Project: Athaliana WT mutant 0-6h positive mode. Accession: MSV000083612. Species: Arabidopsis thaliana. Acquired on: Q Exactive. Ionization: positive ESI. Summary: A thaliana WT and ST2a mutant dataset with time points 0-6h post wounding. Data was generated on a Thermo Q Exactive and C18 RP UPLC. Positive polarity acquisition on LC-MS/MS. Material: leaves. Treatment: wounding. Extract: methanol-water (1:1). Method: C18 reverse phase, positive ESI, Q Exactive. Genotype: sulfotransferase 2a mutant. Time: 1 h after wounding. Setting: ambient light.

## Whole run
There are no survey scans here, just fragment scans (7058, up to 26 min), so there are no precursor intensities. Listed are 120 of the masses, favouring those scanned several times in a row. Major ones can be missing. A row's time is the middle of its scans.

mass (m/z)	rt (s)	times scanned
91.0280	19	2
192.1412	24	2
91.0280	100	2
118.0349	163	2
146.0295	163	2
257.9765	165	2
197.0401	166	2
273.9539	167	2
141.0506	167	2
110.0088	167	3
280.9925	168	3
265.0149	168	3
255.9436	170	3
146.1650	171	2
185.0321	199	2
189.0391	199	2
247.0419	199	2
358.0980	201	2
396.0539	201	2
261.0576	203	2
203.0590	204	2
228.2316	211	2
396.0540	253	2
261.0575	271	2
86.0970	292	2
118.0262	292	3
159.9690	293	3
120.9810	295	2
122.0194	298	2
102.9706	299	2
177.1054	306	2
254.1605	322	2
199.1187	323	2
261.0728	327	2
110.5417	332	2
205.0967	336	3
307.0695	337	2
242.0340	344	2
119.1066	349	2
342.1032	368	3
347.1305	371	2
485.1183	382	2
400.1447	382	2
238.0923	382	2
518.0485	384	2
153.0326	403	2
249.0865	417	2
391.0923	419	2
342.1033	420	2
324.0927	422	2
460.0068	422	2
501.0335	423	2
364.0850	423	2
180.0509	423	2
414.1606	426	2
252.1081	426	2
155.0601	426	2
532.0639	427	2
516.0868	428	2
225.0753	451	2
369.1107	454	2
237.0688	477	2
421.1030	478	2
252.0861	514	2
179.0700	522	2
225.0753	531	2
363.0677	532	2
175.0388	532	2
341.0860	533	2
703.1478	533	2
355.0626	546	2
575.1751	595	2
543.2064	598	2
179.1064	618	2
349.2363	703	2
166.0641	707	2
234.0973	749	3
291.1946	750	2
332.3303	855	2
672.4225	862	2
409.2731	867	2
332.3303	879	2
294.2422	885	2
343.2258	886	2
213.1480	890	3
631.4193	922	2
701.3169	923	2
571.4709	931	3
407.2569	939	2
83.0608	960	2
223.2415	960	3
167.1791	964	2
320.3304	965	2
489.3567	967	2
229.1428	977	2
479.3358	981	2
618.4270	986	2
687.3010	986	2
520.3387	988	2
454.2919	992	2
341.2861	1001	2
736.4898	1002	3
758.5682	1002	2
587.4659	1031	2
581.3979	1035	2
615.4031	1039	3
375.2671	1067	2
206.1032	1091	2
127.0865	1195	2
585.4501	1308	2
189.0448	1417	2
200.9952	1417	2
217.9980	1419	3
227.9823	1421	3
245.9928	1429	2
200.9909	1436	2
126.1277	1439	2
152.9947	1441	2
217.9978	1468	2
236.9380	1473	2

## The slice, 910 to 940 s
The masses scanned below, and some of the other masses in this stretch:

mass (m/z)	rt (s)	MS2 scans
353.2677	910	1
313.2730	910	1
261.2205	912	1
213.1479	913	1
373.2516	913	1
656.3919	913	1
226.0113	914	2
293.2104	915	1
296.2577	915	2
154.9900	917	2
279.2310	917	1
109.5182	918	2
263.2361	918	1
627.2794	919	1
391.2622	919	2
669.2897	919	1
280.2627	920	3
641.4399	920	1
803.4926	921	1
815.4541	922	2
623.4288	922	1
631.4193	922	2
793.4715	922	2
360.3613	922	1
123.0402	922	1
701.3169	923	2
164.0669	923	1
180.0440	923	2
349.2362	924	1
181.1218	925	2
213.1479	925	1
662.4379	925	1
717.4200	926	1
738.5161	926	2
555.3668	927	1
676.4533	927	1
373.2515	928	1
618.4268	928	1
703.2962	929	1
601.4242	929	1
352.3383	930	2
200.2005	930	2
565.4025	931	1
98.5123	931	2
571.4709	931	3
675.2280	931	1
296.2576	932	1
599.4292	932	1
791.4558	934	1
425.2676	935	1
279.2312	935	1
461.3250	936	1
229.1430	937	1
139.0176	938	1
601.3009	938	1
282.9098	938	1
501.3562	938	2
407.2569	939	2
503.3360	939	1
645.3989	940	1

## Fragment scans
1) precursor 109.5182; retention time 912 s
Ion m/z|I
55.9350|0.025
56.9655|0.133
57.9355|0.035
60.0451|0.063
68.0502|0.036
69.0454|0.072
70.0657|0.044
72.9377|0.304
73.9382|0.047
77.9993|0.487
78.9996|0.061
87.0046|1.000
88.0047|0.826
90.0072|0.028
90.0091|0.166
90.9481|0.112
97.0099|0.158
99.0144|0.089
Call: Unknown.

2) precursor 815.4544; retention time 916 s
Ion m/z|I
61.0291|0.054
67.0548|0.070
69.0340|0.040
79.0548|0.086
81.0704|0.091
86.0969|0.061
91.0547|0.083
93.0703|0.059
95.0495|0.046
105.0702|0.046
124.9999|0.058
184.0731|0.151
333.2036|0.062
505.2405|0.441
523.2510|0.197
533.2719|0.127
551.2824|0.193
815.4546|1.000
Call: Low-mass fragments fit 105.0702 C8H9+, 95.0495 C6H7O+, 93.0703 C7H9+, 91.0547 C7H7+, 86.0969 C5H12N+, 81.0704 C6H9+, 79.0548 C6H7+, 69.0340 C4H5O+, 67.0548 C5H7+, 61.0291 C2H5O2+.

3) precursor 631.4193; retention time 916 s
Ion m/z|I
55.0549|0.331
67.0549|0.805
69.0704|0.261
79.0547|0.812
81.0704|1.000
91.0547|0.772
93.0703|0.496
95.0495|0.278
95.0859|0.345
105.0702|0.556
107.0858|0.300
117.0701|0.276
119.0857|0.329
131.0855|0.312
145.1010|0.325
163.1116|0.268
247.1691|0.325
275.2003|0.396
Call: Tentative composition C37H59O8+.
Peaks: m/z 55.0549 C4H7+; m/z 67.0549 C5H7+; m/z 69.0704 C5H9+; m/z 79.0547 C6H7+; m/z 81.0704 C6H9+; m/z 91.0547 C7H7+; m/z 93.0703 C7H9+; m/z 95.0495 C6H7O+; m/z 95.0859 C7H11+; m/z 105.0702 C8H9+; m/z 107.0858 C8H11+; m/z 117.0701 C9H9+; m/z 119.0857 C9H11+; m/z 131.0855 C10H11+; m/z 145.1010 C11H13+; m/z 163.1116 C11H15O+; m/z 247.1691 C16H23O2+; m/z 275.2003 C18H27O2+

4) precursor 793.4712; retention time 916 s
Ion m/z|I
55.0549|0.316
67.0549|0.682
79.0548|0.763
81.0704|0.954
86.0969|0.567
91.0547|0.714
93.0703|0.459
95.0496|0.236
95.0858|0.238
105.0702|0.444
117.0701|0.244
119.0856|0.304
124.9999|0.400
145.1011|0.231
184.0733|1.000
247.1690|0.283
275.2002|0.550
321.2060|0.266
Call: Low-mass fragments fit 145.1011 C11H13+, 119.0856 C9H11+, 117.0701 C9H9+, 105.0702 C8H9+, 95.0858 C7H11+, 95.0496 C6H7O+, 93.0703 C7H9+, 91.0547 C7H7+, 86.0969 C5H12N+, 81.0704 C6H9+, 79.0548 C6H7+, 67.0549 C5H7+, 55.0549 C4H7+.

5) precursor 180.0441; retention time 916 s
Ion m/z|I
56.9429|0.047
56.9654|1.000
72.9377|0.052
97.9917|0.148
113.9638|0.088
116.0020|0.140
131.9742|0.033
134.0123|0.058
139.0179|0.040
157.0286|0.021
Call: Reads as calcium adduct ion (CaC6H10N3O+).

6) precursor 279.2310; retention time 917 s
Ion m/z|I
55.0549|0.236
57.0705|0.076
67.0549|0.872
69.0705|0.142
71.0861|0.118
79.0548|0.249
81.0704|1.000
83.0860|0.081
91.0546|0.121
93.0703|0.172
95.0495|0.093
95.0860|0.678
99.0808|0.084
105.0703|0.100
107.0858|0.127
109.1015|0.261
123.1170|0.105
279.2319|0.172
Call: The ion is C18H31O2+.
Peaks: m/z 55.0549 C4H7+; m/z 57.0705 C4H9+; m/z 67.0549 C5H7+; m/z 69.0705 C5H9+; m/z 71.0861 C5H11+; m/z 79.0548 C6H7+; m/z 81.0704 C6H9+; m/z 83.0860 C6H11+; m/z 91.0546 C7H7+; m/z 93.0703 C7H9+; m/z 95.0495 C6H7O+; m/z 95.0860 C7H11+; m/z 99.0808 C6H11O+; m/z 105.0703 C8H9+; m/z 107.0858 C8H11+; m/z 109.1015 C8H13+; m/z 123.1170 C9H15+; m/z 279.2319 C18H31O2+ (precursor)

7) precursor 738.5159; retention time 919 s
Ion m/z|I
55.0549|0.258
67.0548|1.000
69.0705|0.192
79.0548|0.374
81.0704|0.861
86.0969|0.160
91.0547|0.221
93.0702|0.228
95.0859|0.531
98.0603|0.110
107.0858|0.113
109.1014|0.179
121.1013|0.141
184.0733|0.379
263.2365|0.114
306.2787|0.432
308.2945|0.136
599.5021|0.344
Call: Low-mass fragments fit 121.1013 C9H13+, 109.1014 C8H13+, 107.0858 C8H11+, 98.0603 C5H8NO+, 95.0859 C7H11+, 93.0702 C7H9+, 91.0547 C7H7+, 86.0969 C5H12N+, 81.0704 C6H9+, 79.0548 C6H7+, 69.0705 C5H9+, 67.0548 C5H7+, 55.0549 C4H7+.

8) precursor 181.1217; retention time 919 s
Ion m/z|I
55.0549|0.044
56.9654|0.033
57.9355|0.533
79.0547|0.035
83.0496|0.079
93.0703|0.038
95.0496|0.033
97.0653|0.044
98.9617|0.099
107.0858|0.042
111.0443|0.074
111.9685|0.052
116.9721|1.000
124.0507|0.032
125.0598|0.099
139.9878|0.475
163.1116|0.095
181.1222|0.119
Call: Ion C11H17O2+, likely [M+H]+ of C11H16O2; structure open. Much of the strong signal is not assigned to this ion.

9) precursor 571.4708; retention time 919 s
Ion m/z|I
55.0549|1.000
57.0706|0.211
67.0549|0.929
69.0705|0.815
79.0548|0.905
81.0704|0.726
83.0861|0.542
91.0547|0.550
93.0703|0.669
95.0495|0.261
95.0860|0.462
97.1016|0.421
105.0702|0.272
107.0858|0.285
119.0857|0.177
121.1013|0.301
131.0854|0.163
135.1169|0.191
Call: Tentative composition C37H63O4+.
Peaks: m/z 55.0549 C4H7+; m/z 57.0706 C4H9+; m/z 67.0549 C5H7+; m/z 69.0705 C5H9+; m/z 79.0548 C6H7+; m/z 81.0704 C6H9+; m/z 83.0861 C6H11+; m/z 91.0547 C7H7+; m/z 93.0703 C7H9+; m/z 95.0495 C6H7O+; m/z 95.0860 C7H11+; m/z 97.1016 C7H13+; m/z 105.0702 C8H9+; m/z 107.0858 C8H11+; m/z 119.0857 C9H11+; m/z 121.1013 C9H13+; m/z 131.0854 C10H11+; m/z 135.1169 C10H15+

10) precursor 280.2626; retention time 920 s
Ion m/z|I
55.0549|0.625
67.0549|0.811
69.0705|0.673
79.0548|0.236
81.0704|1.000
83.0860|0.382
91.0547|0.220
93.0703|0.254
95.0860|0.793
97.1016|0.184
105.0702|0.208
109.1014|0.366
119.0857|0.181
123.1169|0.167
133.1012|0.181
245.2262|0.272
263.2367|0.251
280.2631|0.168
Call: Tentatively the lipid FA 18:2 amide (C18H33NO, [M+H]+).
Peaks: m/z 55.0549 C4H7+; m/z 67.0549 C5H7+; m/z 69.0705 C5H9+; m/z 79.0548 C6H7+; m/z 81.0704 C6H9+; m/z 83.0860 C6H11+; m/z 91.0547 C7H7+; m/z 93.0703 C7H9+; m/z 95.0860 C7H11+; m/z 97.1016 C7H13+; m/z 105.0702 C8H9+; m/z 109.1014 C8H13+; m/z 119.0857 C9H11+; m/z 123.1169 C9H15+; m/z 133.1012 C10H13+; m/z 245.2262 C18H29+; m/z 263.2367 C18H31O+; m/z 280.2631 C18H34NO+ (precursor)

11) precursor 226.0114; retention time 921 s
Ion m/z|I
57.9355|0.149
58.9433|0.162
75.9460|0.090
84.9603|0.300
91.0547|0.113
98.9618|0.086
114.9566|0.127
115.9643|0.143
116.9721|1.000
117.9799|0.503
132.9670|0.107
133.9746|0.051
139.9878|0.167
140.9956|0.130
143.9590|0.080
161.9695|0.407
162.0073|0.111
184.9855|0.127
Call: Reads as inorganic or metal-containing ion.

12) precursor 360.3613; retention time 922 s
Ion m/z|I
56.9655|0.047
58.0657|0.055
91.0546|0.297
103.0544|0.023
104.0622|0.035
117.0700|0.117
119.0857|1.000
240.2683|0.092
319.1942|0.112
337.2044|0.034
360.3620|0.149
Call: Ion C25H46N+, likely [M]+ of C25H46N; structure open.
Peaks: m/z 58.0657 C3H8N+; m/z 91.0546 C7H7+; m/z 117.0700 C9H9+; m/z 119.0857 C9H11+; m/z 240.2683 C16H34N+; m/z 360.3620 C25H46N+ (precursor)
Candidates for C25H46N [M]+, with the chance of each: 0.49 (4-ethylphenyl)methyl-dimethyl-tetradecylazanium, CCCCCCCCCCCCCC[N+](C)(C)Cc1ccc(CC)cc1; 0.13 Cetalkonium, CCCCCCCCCCCCCCCC[N+](C)(C)Cc1ccccc1; 0.38 other

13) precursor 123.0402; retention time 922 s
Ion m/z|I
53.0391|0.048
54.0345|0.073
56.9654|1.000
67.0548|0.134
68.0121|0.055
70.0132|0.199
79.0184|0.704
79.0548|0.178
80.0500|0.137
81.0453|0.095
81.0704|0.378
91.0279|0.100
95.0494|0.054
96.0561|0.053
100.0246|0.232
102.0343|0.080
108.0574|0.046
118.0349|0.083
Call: Low-mass fragments fit 54.0345 C3H4N+.

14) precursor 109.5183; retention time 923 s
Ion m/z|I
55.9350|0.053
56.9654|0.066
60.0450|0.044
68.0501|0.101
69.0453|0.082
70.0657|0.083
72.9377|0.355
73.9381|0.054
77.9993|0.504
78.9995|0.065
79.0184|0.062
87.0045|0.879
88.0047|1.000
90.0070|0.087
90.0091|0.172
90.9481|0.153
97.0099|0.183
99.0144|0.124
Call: No confident match or formula.

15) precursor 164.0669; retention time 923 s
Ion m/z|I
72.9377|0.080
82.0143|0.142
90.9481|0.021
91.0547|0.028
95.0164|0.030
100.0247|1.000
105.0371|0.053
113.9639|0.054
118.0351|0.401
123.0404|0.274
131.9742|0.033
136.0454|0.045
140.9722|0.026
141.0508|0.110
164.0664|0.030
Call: Reads as magnesium adduct ion (MgC6H10N3O+).

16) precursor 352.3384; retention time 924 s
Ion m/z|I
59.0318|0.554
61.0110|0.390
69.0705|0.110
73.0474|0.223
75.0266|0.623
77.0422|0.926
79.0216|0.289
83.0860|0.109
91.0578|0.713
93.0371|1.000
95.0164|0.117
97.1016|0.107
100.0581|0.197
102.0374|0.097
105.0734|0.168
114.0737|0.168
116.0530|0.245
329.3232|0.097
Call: Low-mass fragments fit 97.1016 C7H13+, 83.0860 C6H11+, 69.0705 C5H9+.

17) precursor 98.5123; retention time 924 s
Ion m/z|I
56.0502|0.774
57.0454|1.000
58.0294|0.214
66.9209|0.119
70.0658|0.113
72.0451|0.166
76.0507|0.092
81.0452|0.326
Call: No annotation.

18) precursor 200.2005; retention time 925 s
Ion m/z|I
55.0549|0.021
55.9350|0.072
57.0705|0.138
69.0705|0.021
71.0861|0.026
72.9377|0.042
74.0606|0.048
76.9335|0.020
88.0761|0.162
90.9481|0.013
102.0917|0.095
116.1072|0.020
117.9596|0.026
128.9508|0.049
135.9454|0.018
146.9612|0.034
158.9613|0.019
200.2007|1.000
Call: Ion C12H26NO+, likely [M+H]+ of C12H25NO; structure open.
Peaks: m/z 55.0549 C4H7+; m/z 57.0705 C4H9+; m/z 69.0705 C5H9+; m/z 71.0861 C5H11+; m/z 74.0606 C3H8NO+; m/z 88.0761 C4H10NO+; m/z 102.0917 C5H12NO+; m/z 116.1072 C6H14NO+; m/z 200.2007 C12H26NO+ (precursor)
Candidates for C12H25NO [M+H]+, with the chance of each: 0.36 Dodecanamide, CCCCCCCCCCCC(N)=O; 0.64 other

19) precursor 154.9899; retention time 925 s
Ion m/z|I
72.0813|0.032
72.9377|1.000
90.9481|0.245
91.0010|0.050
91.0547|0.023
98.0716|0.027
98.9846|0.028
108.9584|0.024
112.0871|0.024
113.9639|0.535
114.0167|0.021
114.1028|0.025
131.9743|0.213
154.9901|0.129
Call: Reads as inorganic or metal-containing ion.

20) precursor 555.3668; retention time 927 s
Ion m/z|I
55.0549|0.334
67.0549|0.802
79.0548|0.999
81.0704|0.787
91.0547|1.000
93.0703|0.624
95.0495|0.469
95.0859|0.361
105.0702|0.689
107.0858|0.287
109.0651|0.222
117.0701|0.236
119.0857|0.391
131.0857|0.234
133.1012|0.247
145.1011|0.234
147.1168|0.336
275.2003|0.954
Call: The ion is C34H51O6+.
Peaks: m/z 55.0549 C4H7+; m/z 67.0549 C5H7+; m/z 79.0548 C6H7+; m/z 81.0704 C6H9+; m/z 91.0547 C7H7+; m/z 93.0703 C7H9+; m/z 95.0495 C6H7O+; m/z 95.0859 C7H11+; m/z 105.0702 C8H9+; m/z 107.0858 C8H11+; m/z 109.0651 C7H9O+; m/z 117.0701 C9H9+; m/z 119.0857 C9H11+; m/z 131.0857 C10H11+; m/z 133.1012 C10H13+; m/z 145.1011 C11H13+; m/z 147.1168 C11H15+; m/z 275.2003 C18H27O2+

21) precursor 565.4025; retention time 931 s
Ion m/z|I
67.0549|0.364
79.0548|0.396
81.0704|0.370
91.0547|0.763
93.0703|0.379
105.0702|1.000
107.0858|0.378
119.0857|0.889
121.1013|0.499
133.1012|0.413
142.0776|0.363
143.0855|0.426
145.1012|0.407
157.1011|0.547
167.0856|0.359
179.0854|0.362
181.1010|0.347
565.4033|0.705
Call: [M+H]+ of C40H52O2; a weak lead is CC(C#CC1=C(C)CC(O)CC1(C)C)=CC=CC(C)=CC=CC=C(C)C=CC=C(C)C#CC1C(C)=CC(O)CC1(C)C or something close to it.
Peaks: m/z 67.0549 C5H7+; m/z 79.0548 C6H7+; m/z 81.0704 C6H9+; m/z 91.0547 C7H7+; m/z 93.0703 C7H9+; m/z 105.0702 C8H9+; m/z 107.0858 C8H11+; m/z 119.0857 C9H11+; m/z 121.1013 C9H13+; m/z 133.1012 C10H13+; m/z 142.0776 C11H10+•; m/z 143.0855 C11H11+; m/z 145.1012 C11H13+; m/z 157.1011 C12H13+; m/z 167.0856 C13H11+; m/z 179.0854 C14H11+; m/z 181.1010 C14H13+; m/z 565.4033 C40H53O2+ (precursor)
Candidates, with the chance of each: 0.05 violaxanthin, CC(C=CC=C(C)C=CC12OC1(C)CC(O)CC2(C)C)=CC=CC=C(C)C=CC=C(C)C=CC12OC1(C)CC(O)CC2(C)C as [M+H-2H2O]+; 0.05 CC(C#CC1=C(C)CC(O)CC1(C)C)=CC=CC(C)=CC=CC=C(C)C=CC=C(C)C#CC1C(C)=CC(O)CC1(C)C as [M+H]+; 0.90 other

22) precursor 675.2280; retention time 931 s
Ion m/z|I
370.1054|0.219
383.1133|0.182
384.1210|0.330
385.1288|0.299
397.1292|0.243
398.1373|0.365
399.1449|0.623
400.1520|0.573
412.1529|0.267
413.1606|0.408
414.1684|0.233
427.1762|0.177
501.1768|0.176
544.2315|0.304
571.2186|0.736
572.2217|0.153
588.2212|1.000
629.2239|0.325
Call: Level 4: C33H38O15 | [M+H]+.
Peaks: m/z 370.1054 C20H18O7+•; m/z 383.1133 C21H19O7+; m/z 384.1210 C21H20O7+•; m/z 385.1288 C21H21O7+; m/z 397.1292 C22H21O7+; m/z 398.1373 C22H22O7+•; m/z 399.1449 C22H23O7+; m/z 400.1520 C22H24O7+•; m/z 412.1529 C23H24O7+•; m/z 413.1606 C23H25O7+; m/z 414.1684 C23H26O7+•; m/z 427.1762 C24H27O7+; m/z 501.1768 C26H29O10+; m/z 544.2315 C29H36O10+•; m/z 571.2186 C30H35O11+; m/z 588.2212 C30H36O12+•; m/z 629.2239 C32H37O13+

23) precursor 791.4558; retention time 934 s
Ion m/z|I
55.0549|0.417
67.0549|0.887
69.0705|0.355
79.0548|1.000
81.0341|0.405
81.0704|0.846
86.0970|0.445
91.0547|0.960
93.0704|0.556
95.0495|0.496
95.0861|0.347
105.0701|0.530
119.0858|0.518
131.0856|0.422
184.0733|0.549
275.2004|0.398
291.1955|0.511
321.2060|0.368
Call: Low-mass fragments fit 131.0856 C10H11+, 119.0858 C9H11+, 105.0701 C8H9+, 95.0861 C7H11+, 95.0495 C6H7O+, 93.0704 C7H9+, 91.0547 C7H7+, 86.0970 C5H12N+, 81.0704 C6H9+, 81.0341 C5H5O+, 79.0548 C6H7+, 69.0705 C5H9+, 67.0549 C5H7+, 55.0549 C4H7+.

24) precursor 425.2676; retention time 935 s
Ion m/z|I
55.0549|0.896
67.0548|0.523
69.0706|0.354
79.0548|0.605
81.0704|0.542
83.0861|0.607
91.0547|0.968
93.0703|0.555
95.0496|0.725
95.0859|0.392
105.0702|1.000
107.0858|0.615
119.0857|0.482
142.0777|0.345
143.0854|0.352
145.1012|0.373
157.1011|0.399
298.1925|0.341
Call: Formula only (level 4): C27H36O4, [M+H]+.
Peaks: m/z 55.0549 C4H7+; m/z 67.0548 C5H7+; m/z 69.0706 C5H9+; m/z 79.0548 C6H7+; m/z 81.0704 C6H9+; m/z 83.0861 C6H11+; m/z 91.0547 C7H7+; m/z 93.0703 C7H9+; m/z 95.0496 C6H7O+; m/z 95.0859 C7H11+; m/z 105.0702 C8H9+; m/z 107.0858 C8H11+; m/z 119.0857 C9H11+; m/z 142.0777 C11H10+•; m/z 143.0854 C11H11+; m/z 145.1012 C11H13+; m/z 157.1011 C12H13+; m/z 298.1925 C20H26O2+•

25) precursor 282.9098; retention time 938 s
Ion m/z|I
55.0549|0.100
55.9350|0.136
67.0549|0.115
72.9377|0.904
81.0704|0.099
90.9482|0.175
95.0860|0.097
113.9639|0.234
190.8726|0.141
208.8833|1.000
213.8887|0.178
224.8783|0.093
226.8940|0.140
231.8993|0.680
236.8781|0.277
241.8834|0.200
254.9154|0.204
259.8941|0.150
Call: Reads as inorganic or metal-containing ion.

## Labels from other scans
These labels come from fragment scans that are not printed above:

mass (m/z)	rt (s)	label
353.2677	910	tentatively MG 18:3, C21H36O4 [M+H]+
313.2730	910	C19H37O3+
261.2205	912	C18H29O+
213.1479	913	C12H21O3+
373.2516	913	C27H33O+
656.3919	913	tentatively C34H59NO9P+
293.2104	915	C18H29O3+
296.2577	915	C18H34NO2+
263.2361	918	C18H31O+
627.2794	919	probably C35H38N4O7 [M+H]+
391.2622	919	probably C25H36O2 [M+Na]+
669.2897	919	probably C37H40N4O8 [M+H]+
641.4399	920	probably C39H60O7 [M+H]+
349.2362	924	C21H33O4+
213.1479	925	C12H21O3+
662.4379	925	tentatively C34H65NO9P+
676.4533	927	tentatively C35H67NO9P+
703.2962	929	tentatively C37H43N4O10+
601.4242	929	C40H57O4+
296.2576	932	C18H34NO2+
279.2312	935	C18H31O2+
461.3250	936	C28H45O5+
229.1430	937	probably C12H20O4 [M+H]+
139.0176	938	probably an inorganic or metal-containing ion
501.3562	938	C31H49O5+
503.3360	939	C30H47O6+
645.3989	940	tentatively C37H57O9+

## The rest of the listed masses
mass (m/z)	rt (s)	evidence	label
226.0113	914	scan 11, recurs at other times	probably an inorganic or metal-containing ion (perhaps background, or a peak's tail)
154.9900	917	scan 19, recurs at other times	probably an inorganic or metal-containing ion (perhaps background, or a peak's tail)
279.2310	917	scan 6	C18H31O2+
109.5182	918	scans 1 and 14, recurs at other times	not assigned (perhaps background, or a peak's tail)
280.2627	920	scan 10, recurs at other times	tentatively FA 18:2 amide, C18H33NO [M+H]+ (perhaps background, or a peak's tail)
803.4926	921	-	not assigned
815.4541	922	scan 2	not assigned
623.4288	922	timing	probably [M+H-H2O]+ of the molecule that gives 641.4399 (C39H60O7)
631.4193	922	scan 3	tentatively C37H59O8+
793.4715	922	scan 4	not assigned
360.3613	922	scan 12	probably C25H46N [M]+
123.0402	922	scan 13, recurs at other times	not assigned (perhaps background, or a peak's tail)
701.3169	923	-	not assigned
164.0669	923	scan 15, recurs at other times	probably a magnesium adduct ion (perhaps background, or a peak's tail)
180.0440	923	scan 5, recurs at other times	probably a calcium adduct ion (perhaps background, or a peak's tail)
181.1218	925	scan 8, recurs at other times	probably C11H16O2 [M+H]+ (the spectrum may be mixed) (perhaps background, or a peak's tail)
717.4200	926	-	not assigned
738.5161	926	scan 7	not assigned
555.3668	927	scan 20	C34H51O6+
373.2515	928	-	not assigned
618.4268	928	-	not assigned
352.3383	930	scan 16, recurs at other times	not assigned (perhaps background, or a peak's tail)
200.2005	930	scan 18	probably C12H25NO [M+H]+
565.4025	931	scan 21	tentatively CC(C#CC1=C(C)CC(O)CC1(C)C)=CC=CC(C)=CC=CC=C(C)C=CC=C(C)C#CC1C(C)=CC(O)CC1(C)C or an isomer, C40H52O2 [M+H]+
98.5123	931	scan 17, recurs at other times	not assigned (perhaps background, or a peak's tail)
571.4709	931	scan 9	tentatively C37H63O4+
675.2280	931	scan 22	probably C33H38O15 [M+H]+
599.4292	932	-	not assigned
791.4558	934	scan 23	not assigned
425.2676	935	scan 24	probably C27H36O4 [M+H]+
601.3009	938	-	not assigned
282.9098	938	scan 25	probably an inorganic or metal-containing ion
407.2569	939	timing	probably [M+H-H2O]+ of the molecule that gives 425.2676 (C27H36O4)

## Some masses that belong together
- At 920 s, 2 masses probably come from one molecule, C39H60O7: 641.4399 [M+H]+ and 623.4288 [M+H-H2O]+.
- At 935 s, 2 masses probably come from one molecule, C27H36O4: 425.2676 [M+H]+ and 407.2569 [M+H-H2O]+.